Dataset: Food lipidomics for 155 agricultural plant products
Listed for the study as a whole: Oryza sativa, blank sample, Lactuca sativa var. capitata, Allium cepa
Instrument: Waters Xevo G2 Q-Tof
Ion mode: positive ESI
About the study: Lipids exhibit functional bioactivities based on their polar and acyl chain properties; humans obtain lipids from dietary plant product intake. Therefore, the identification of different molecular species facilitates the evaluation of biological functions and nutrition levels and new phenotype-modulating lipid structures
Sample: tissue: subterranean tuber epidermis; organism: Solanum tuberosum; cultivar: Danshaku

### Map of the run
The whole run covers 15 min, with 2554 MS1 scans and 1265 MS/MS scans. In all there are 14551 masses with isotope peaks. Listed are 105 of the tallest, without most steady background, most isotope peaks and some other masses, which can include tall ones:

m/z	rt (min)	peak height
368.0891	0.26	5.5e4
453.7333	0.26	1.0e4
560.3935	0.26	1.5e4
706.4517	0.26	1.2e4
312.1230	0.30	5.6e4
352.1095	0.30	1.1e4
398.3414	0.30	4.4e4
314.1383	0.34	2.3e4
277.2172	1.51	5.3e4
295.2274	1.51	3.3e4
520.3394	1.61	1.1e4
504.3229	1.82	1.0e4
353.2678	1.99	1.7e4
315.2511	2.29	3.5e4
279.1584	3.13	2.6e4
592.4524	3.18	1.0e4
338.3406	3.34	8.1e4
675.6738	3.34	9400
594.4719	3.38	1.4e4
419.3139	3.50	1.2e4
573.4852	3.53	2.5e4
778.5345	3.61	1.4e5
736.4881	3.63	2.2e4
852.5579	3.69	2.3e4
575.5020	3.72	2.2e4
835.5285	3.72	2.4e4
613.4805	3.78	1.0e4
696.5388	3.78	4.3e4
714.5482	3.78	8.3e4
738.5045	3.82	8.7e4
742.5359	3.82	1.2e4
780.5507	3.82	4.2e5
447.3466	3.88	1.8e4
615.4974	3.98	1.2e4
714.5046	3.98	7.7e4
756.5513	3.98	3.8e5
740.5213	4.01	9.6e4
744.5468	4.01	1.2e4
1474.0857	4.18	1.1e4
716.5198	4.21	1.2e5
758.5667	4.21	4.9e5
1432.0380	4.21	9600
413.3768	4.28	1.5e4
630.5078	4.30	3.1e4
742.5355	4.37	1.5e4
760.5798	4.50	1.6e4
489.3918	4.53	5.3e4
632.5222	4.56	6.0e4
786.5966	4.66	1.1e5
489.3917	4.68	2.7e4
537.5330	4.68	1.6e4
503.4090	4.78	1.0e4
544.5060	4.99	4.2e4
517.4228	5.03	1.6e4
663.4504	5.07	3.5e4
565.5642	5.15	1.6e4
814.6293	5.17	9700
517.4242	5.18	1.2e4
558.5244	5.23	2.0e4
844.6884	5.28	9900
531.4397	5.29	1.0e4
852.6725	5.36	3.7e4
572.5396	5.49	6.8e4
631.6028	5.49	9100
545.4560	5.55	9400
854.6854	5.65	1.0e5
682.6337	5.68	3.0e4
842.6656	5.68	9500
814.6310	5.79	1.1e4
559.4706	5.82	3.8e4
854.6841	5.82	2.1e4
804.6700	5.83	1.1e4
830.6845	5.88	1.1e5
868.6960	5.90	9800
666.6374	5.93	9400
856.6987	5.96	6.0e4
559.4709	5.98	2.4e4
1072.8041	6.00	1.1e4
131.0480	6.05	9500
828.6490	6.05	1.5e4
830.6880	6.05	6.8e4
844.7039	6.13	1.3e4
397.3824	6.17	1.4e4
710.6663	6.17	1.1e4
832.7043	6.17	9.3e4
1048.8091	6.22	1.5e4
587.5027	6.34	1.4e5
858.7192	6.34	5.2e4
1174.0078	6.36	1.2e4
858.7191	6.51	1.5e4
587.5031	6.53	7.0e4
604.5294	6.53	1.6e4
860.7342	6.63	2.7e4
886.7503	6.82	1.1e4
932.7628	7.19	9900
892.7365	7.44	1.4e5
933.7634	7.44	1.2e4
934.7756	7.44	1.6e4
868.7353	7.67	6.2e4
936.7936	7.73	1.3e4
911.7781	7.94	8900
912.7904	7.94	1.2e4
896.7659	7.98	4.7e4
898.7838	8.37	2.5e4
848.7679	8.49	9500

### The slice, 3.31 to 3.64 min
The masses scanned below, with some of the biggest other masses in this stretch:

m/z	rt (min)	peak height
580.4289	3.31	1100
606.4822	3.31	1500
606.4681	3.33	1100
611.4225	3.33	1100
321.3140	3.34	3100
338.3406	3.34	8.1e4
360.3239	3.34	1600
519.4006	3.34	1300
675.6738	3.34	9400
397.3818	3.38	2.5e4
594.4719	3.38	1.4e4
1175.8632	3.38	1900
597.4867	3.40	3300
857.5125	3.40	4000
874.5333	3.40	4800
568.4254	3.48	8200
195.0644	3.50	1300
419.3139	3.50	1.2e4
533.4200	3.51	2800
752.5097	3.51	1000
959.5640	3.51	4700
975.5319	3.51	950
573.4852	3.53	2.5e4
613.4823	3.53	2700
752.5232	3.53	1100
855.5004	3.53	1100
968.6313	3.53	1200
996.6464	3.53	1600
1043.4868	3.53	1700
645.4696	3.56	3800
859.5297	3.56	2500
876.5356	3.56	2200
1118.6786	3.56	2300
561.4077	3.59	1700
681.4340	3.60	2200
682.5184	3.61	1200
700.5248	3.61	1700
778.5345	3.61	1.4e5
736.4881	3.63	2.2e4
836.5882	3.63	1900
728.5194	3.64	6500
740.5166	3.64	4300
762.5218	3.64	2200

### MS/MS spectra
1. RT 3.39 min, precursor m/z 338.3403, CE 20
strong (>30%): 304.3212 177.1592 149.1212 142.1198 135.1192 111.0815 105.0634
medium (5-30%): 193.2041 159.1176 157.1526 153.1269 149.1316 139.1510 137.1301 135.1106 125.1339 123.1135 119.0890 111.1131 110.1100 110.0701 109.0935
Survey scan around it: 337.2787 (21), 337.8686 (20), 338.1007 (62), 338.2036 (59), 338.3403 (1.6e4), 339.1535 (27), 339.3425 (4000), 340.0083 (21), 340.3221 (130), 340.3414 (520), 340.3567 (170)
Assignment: The ion is C22H44NO+. A better scan would help confirm this. Much of the strong signal is not assigned to this ion.

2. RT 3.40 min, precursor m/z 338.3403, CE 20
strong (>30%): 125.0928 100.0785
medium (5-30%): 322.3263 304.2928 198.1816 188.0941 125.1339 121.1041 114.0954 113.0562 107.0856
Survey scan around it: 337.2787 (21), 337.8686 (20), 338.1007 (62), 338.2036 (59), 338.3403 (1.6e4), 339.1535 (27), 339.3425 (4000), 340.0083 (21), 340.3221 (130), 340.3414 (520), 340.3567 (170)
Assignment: Best ion formula, uncertain: C22H44NO+. A better scan would help confirm this. Much of the strong signal is not assigned to this ion.

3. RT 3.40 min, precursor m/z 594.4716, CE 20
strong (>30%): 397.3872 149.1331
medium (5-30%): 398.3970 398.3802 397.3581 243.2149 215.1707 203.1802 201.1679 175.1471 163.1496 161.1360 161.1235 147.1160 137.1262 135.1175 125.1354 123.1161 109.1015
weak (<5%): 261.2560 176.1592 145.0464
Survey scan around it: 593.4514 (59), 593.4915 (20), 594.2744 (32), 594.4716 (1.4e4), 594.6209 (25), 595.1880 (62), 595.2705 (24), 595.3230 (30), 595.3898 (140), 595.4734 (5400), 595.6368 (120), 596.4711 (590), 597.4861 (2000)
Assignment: C35H64NO6+; most likely C35H60O6 as [M+NH4]+. No structure assigned. Confidence 0.90. Likely class: Steroids and steroid derivatives.
Peaks: 398.3970 C25H52NO2+; 398.3802 C28H48N+; 397.3872 C29H49+; 261.2560 C19H33+; 203.1802 C15H23+; 175.1471 C13H19+; 163.1496 C12H19+; 149.1331 C11H17+; 147.1160 C11H15+; 135.1175 C10H15+; 123.1161 C9H15+; 109.1015 C8H13+
Chance of each structure for C35H60O6 [M+NH4]+: Daucosterol, CCC(CCC(C)C1CCC2C3CC=C4CC(OC5OC(CO)C(O)C(O)C5O)CCC4(C)C3CCC12C)C(C)C: 0.36; CCC(CCC(C)C1CCC2C3CC=C4C(OC5OC(CO)C(O)C(O)C5O)CCCC4(C)C3CCC12C)C(C)C: 0.04; other: 0.60

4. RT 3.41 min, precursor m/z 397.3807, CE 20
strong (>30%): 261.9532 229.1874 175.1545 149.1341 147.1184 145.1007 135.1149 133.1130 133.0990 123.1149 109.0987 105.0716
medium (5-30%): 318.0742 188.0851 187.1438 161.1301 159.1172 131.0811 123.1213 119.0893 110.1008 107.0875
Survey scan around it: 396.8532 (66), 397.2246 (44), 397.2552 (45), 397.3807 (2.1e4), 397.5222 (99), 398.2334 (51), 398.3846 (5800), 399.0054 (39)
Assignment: The ion is C29H49+. May be an in-source fragment. Much of the strong signal is not assigned to this ion.

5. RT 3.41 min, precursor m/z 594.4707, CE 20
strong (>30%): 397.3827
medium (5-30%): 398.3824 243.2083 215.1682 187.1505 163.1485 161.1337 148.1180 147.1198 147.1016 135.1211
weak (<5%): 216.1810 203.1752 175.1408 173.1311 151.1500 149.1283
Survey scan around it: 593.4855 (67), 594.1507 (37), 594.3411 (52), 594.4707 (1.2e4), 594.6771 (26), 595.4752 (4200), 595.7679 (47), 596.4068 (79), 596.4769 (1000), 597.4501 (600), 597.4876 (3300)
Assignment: [M+NH4]+ of C35H60O6; probably Daucosterol, CCC(CCC(C)C1CCC2C3CC=C4CC(OC5OC(CO)C(O)C(O)C5O)CCC4(C)C3CCC12C)C(C)C or a near isomer. Confidence 0.82.
Peaks: 398.3824 C28H48N+; 397.3827 C29H49+; 243.2083 C18H27+; 173.1311 C13H17+; 163.1485 C12H19+; 161.1337 C12H17+; 147.1016 C7H15O3+
Chance of each structure for C35H60O6 [M+NH4]+: Daucosterol, CCC(CCC(C)C1CCC2C3CC=C4CC(OC5OC(CO)C(O)C(O)C5O)CCC4(C)C3CCC12C)C(C)C: 0.42; CCC(CCC(C)C1CCC2CC3CC=C4C(OC5OC(CO)C(O)C(O)C5O)CCCC4(C)C3CC21C)C(C)C: 0.07; CCC(CCC(C)C1CCC2(C)C3CC=C4CC(OC5OC(CO)C(O)C(O)C5O)CCC4C3CCC12C)C(C)C: 0.06; other: 0.45

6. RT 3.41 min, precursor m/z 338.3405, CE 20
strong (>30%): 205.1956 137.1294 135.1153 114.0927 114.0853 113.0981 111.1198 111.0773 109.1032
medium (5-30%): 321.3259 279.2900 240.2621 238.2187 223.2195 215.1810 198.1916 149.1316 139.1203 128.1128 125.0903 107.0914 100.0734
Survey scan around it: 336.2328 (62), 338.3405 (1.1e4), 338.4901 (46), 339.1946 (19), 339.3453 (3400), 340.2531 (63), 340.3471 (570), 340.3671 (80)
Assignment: The ion is C22H44NO+. A better scan would help confirm this. Much of the strong signal is not assigned to this ion.

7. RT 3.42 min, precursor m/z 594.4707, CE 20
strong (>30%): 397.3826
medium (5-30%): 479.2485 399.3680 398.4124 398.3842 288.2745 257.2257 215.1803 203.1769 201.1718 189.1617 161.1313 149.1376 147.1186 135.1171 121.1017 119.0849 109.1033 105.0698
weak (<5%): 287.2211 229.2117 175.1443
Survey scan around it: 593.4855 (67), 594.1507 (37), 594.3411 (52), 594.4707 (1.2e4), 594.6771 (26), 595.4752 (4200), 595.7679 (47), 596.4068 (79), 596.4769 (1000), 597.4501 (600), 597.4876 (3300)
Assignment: Tentatively Daucosterol, CCC(CCC(C)C1CCC2C3CC=C4CC(OC5OC(CO)C(O)C(O)C5O)CCC4(C)C3CCC12C)C(C)C or a related isomer (C35H60O6, [M+NH4]+). Confidence 0.54. Likely class: Steroids and steroid derivatives.
Peaks: 397.3826 C29H49+; 287.2211 C16H31O4+; 257.2257 C19H29+; 215.1803 C16H23+; 189.1617 C14H21+; 161.1313 C12H17+; 147.1186 C11H15+; 135.1171 C10H15+; 121.1017 C9H13+; 119.0849 C9H11+; 105.0698 C8H9+

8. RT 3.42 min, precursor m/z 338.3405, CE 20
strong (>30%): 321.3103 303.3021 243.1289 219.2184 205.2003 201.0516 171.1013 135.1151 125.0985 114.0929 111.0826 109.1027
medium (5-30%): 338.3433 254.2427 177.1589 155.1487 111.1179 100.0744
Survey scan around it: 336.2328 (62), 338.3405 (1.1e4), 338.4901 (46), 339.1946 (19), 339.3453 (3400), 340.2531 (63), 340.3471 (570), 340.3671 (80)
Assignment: Best ion formula, uncertain: C22H44NO+. A better scan would help confirm this. Much of the strong signal is not assigned to this ion.

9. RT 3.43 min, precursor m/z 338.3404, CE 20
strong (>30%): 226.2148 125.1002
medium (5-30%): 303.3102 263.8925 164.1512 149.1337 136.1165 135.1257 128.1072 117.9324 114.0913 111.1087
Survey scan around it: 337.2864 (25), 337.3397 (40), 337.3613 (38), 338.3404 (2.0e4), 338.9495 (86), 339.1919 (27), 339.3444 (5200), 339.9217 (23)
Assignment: Best ion formula, uncertain: C22H44NO+. A better scan would help confirm this. Much of the strong signal is not assigned to this ion.

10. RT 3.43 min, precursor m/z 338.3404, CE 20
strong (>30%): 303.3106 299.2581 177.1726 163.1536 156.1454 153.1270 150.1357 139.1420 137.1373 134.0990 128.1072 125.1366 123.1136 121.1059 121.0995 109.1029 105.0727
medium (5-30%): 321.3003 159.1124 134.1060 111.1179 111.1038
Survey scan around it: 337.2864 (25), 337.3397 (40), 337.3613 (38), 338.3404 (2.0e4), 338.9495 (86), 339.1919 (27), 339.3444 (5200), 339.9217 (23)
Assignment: Best ion formula, uncertain: C22H44NO+. Much of the strong signal is not assigned to this ion.

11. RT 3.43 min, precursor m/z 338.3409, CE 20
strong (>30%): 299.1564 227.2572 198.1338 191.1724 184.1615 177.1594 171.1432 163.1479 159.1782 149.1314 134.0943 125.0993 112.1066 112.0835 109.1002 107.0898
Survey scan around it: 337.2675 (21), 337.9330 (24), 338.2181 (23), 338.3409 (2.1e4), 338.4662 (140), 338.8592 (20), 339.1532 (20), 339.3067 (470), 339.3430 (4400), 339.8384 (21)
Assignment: Best ion formula, uncertain: C22H44NO+. A better scan would help confirm this. Much of the strong signal is not assigned to this ion.

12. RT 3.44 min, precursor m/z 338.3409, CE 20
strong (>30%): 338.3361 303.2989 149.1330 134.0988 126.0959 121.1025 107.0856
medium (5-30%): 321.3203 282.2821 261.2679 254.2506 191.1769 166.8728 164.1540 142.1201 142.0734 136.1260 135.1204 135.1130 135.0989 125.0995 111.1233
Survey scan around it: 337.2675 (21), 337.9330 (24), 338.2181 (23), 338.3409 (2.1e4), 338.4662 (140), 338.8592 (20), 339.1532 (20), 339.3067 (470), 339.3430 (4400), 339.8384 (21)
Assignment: Best ion formula, uncertain: C22H44NO+.

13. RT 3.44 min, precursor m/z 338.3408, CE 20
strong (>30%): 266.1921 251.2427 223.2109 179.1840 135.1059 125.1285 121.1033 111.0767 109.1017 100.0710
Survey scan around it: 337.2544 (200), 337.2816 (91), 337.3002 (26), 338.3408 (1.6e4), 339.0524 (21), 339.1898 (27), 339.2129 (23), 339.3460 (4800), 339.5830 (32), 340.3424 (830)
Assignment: The ion is C22H44NO+. A better scan would help confirm this. Much of the strong signal is not assigned to this ion.

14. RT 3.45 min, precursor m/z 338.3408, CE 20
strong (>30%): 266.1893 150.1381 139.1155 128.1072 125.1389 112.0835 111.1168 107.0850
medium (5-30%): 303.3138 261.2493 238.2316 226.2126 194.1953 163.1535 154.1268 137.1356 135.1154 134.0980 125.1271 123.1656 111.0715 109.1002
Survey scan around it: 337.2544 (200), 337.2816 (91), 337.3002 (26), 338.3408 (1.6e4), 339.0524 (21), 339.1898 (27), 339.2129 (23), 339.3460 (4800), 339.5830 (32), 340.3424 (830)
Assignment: The ion is C22H44NO+. A better scan would help confirm this. Much of the strong signal is not assigned to this ion.

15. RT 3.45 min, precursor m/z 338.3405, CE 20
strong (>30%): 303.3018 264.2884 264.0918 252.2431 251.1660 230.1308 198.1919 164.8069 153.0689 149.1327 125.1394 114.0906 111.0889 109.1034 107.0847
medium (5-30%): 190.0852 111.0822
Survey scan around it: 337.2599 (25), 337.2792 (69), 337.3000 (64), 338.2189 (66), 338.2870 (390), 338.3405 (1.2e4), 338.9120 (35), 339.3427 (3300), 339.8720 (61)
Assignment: Best ion formula, uncertain: C22H44NO+. A better scan would help confirm this. Much of the strong signal is not assigned to this ion.

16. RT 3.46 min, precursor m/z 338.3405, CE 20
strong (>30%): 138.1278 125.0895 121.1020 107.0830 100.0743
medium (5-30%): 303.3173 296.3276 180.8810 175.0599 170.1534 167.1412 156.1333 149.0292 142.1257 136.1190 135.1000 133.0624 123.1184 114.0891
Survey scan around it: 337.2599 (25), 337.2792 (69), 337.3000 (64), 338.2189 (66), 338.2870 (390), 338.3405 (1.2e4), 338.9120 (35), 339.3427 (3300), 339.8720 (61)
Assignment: By mass alone: 135.1000 C6H15O3+, 123.1184 C9H15+, 121.1020 C9H13+.

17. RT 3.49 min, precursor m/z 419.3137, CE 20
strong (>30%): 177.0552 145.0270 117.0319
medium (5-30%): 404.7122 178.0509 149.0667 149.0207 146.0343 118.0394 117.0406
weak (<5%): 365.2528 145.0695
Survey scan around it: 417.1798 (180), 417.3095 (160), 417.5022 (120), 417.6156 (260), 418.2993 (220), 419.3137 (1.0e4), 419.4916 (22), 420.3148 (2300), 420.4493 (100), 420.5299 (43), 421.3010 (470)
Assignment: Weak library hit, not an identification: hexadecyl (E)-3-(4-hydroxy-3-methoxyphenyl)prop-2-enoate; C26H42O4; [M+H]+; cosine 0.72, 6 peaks.

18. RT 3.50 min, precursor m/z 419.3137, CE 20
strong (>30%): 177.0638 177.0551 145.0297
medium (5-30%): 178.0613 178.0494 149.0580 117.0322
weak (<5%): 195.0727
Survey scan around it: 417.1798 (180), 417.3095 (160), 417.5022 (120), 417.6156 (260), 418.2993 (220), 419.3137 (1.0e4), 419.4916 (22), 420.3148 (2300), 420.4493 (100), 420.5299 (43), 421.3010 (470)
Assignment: C26H43O4+; most likely C26H42O4 as [M+H]+. No structure assigned. Confidence 0.96. Likely class: Cinnamic acids and derivatives.
Peaks: 177.0551 C10H9O3+; 149.0580 C9H9O2+; 145.0297 C9H5O2+; 117.0322 C8H5O+

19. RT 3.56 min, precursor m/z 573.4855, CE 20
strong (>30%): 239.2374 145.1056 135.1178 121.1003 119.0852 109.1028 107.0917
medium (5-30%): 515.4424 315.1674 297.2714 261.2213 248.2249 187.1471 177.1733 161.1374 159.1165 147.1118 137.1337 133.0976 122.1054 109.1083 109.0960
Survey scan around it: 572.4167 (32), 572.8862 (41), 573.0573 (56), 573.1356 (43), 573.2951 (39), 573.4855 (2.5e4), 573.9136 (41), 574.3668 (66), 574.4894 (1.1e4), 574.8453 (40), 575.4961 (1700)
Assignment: Best ion formula, uncertain: C37H65O4+. Confidence 0.53.
Peaks: 515.4424 C34H59O3+ (C3H6O lost); 261.2213 C18H29O+; 239.2374 C16H31O+; 187.1471 C14H19+; 159.1165 C12H15+; 137.1337 C10H17+; 135.1178 C10H15+; 121.1003 C9H13+; 119.0852 C9H11+; 109.1028 C8H13+
Chance of each structure for C37H64O4 [M+H]+: CCCCCC=CCC=CCC=CCC=CCCCCCC(=O)OC(CCCCC)CCCCCCCCC(=O)O: 0.05; CCCCCC=CCC=CCC=CCC=CCCCCCC(=O)OC(CCCCCCCCCC)CCCC(=O)O: 0.04; other: 0.91

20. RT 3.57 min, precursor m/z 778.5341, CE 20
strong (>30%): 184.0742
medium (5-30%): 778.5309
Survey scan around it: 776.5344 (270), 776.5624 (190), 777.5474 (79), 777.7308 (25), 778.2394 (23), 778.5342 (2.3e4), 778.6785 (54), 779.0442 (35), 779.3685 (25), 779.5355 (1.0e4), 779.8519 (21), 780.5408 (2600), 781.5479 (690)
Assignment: C44H77NO8P+; most likely C44H76NO8P as [M+H]+. No structure assigned. Confidence 0.81. Likely class: Glycerophospholipids.

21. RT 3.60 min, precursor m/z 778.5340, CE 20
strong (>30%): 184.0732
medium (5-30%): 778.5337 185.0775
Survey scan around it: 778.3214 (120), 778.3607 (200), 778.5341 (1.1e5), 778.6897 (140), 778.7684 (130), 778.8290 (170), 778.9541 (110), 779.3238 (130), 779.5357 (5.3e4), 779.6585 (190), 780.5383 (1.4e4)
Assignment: C44H77NO8P+; most likely C44H76NO8P as [M+H]+. No structure assigned. Confidence 0.81.
Peaks: 778.5337 C44H77NO8P+ (precursor); 184.0732 C5H15NO4P+

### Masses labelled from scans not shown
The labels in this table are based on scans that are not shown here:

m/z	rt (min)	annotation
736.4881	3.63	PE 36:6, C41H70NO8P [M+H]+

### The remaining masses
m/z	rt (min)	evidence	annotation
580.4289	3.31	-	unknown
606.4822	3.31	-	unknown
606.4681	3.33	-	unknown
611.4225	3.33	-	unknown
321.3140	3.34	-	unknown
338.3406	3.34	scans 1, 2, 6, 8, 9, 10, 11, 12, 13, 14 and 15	probably C22H44NO+ (the spectrum may be mixed), which with 360.3239 and 675.6738 fits [M+H]+ of C22H43NO
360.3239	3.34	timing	probably [M+Na]+ of the molecule that gives 338.3406 (C22H43NO)
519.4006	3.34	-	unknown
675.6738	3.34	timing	probably [2M+H]+ of the molecule that gives 338.3406 (C22H43NO)
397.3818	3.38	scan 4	probably C29H49+ (the spectrum may be mixed)
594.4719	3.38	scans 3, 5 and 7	likely Daucosterol or an isomer, C35H60O6 [M+NH4]+
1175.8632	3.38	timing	probably [2M+Na]+ of the molecule that gives 594.4719 (likely Daucosterol or an isomer)
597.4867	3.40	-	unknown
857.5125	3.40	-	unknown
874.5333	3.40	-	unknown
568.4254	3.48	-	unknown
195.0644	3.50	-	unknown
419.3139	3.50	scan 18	probably C26H42O4 [M+H]+
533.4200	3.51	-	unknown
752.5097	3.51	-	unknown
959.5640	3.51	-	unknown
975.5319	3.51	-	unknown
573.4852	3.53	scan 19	tentatively C37H65O4+
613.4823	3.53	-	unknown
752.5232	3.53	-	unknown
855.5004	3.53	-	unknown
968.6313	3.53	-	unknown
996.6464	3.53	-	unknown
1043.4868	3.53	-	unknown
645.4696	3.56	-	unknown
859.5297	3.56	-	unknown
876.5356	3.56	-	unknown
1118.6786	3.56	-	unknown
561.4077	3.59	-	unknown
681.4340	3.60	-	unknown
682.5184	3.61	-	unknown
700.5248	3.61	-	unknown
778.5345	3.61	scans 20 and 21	probably C44H76NO8P [M+H]+
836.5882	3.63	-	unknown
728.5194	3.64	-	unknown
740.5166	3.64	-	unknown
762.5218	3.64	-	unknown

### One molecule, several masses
- At 3.34 min, 3 masses probably come from one molecule, C22H43NO: 338.3406 [M+H]+, 360.3239 [M+Na]+ and 675.6738 [2M+H]+.
- At 3.38 min, 2 masses probably come from one molecule, likely Daucosterol or an isomer (C35H60O6): 594.4719 [M+NH4]+ and 1175.8632 [2M+Na]+.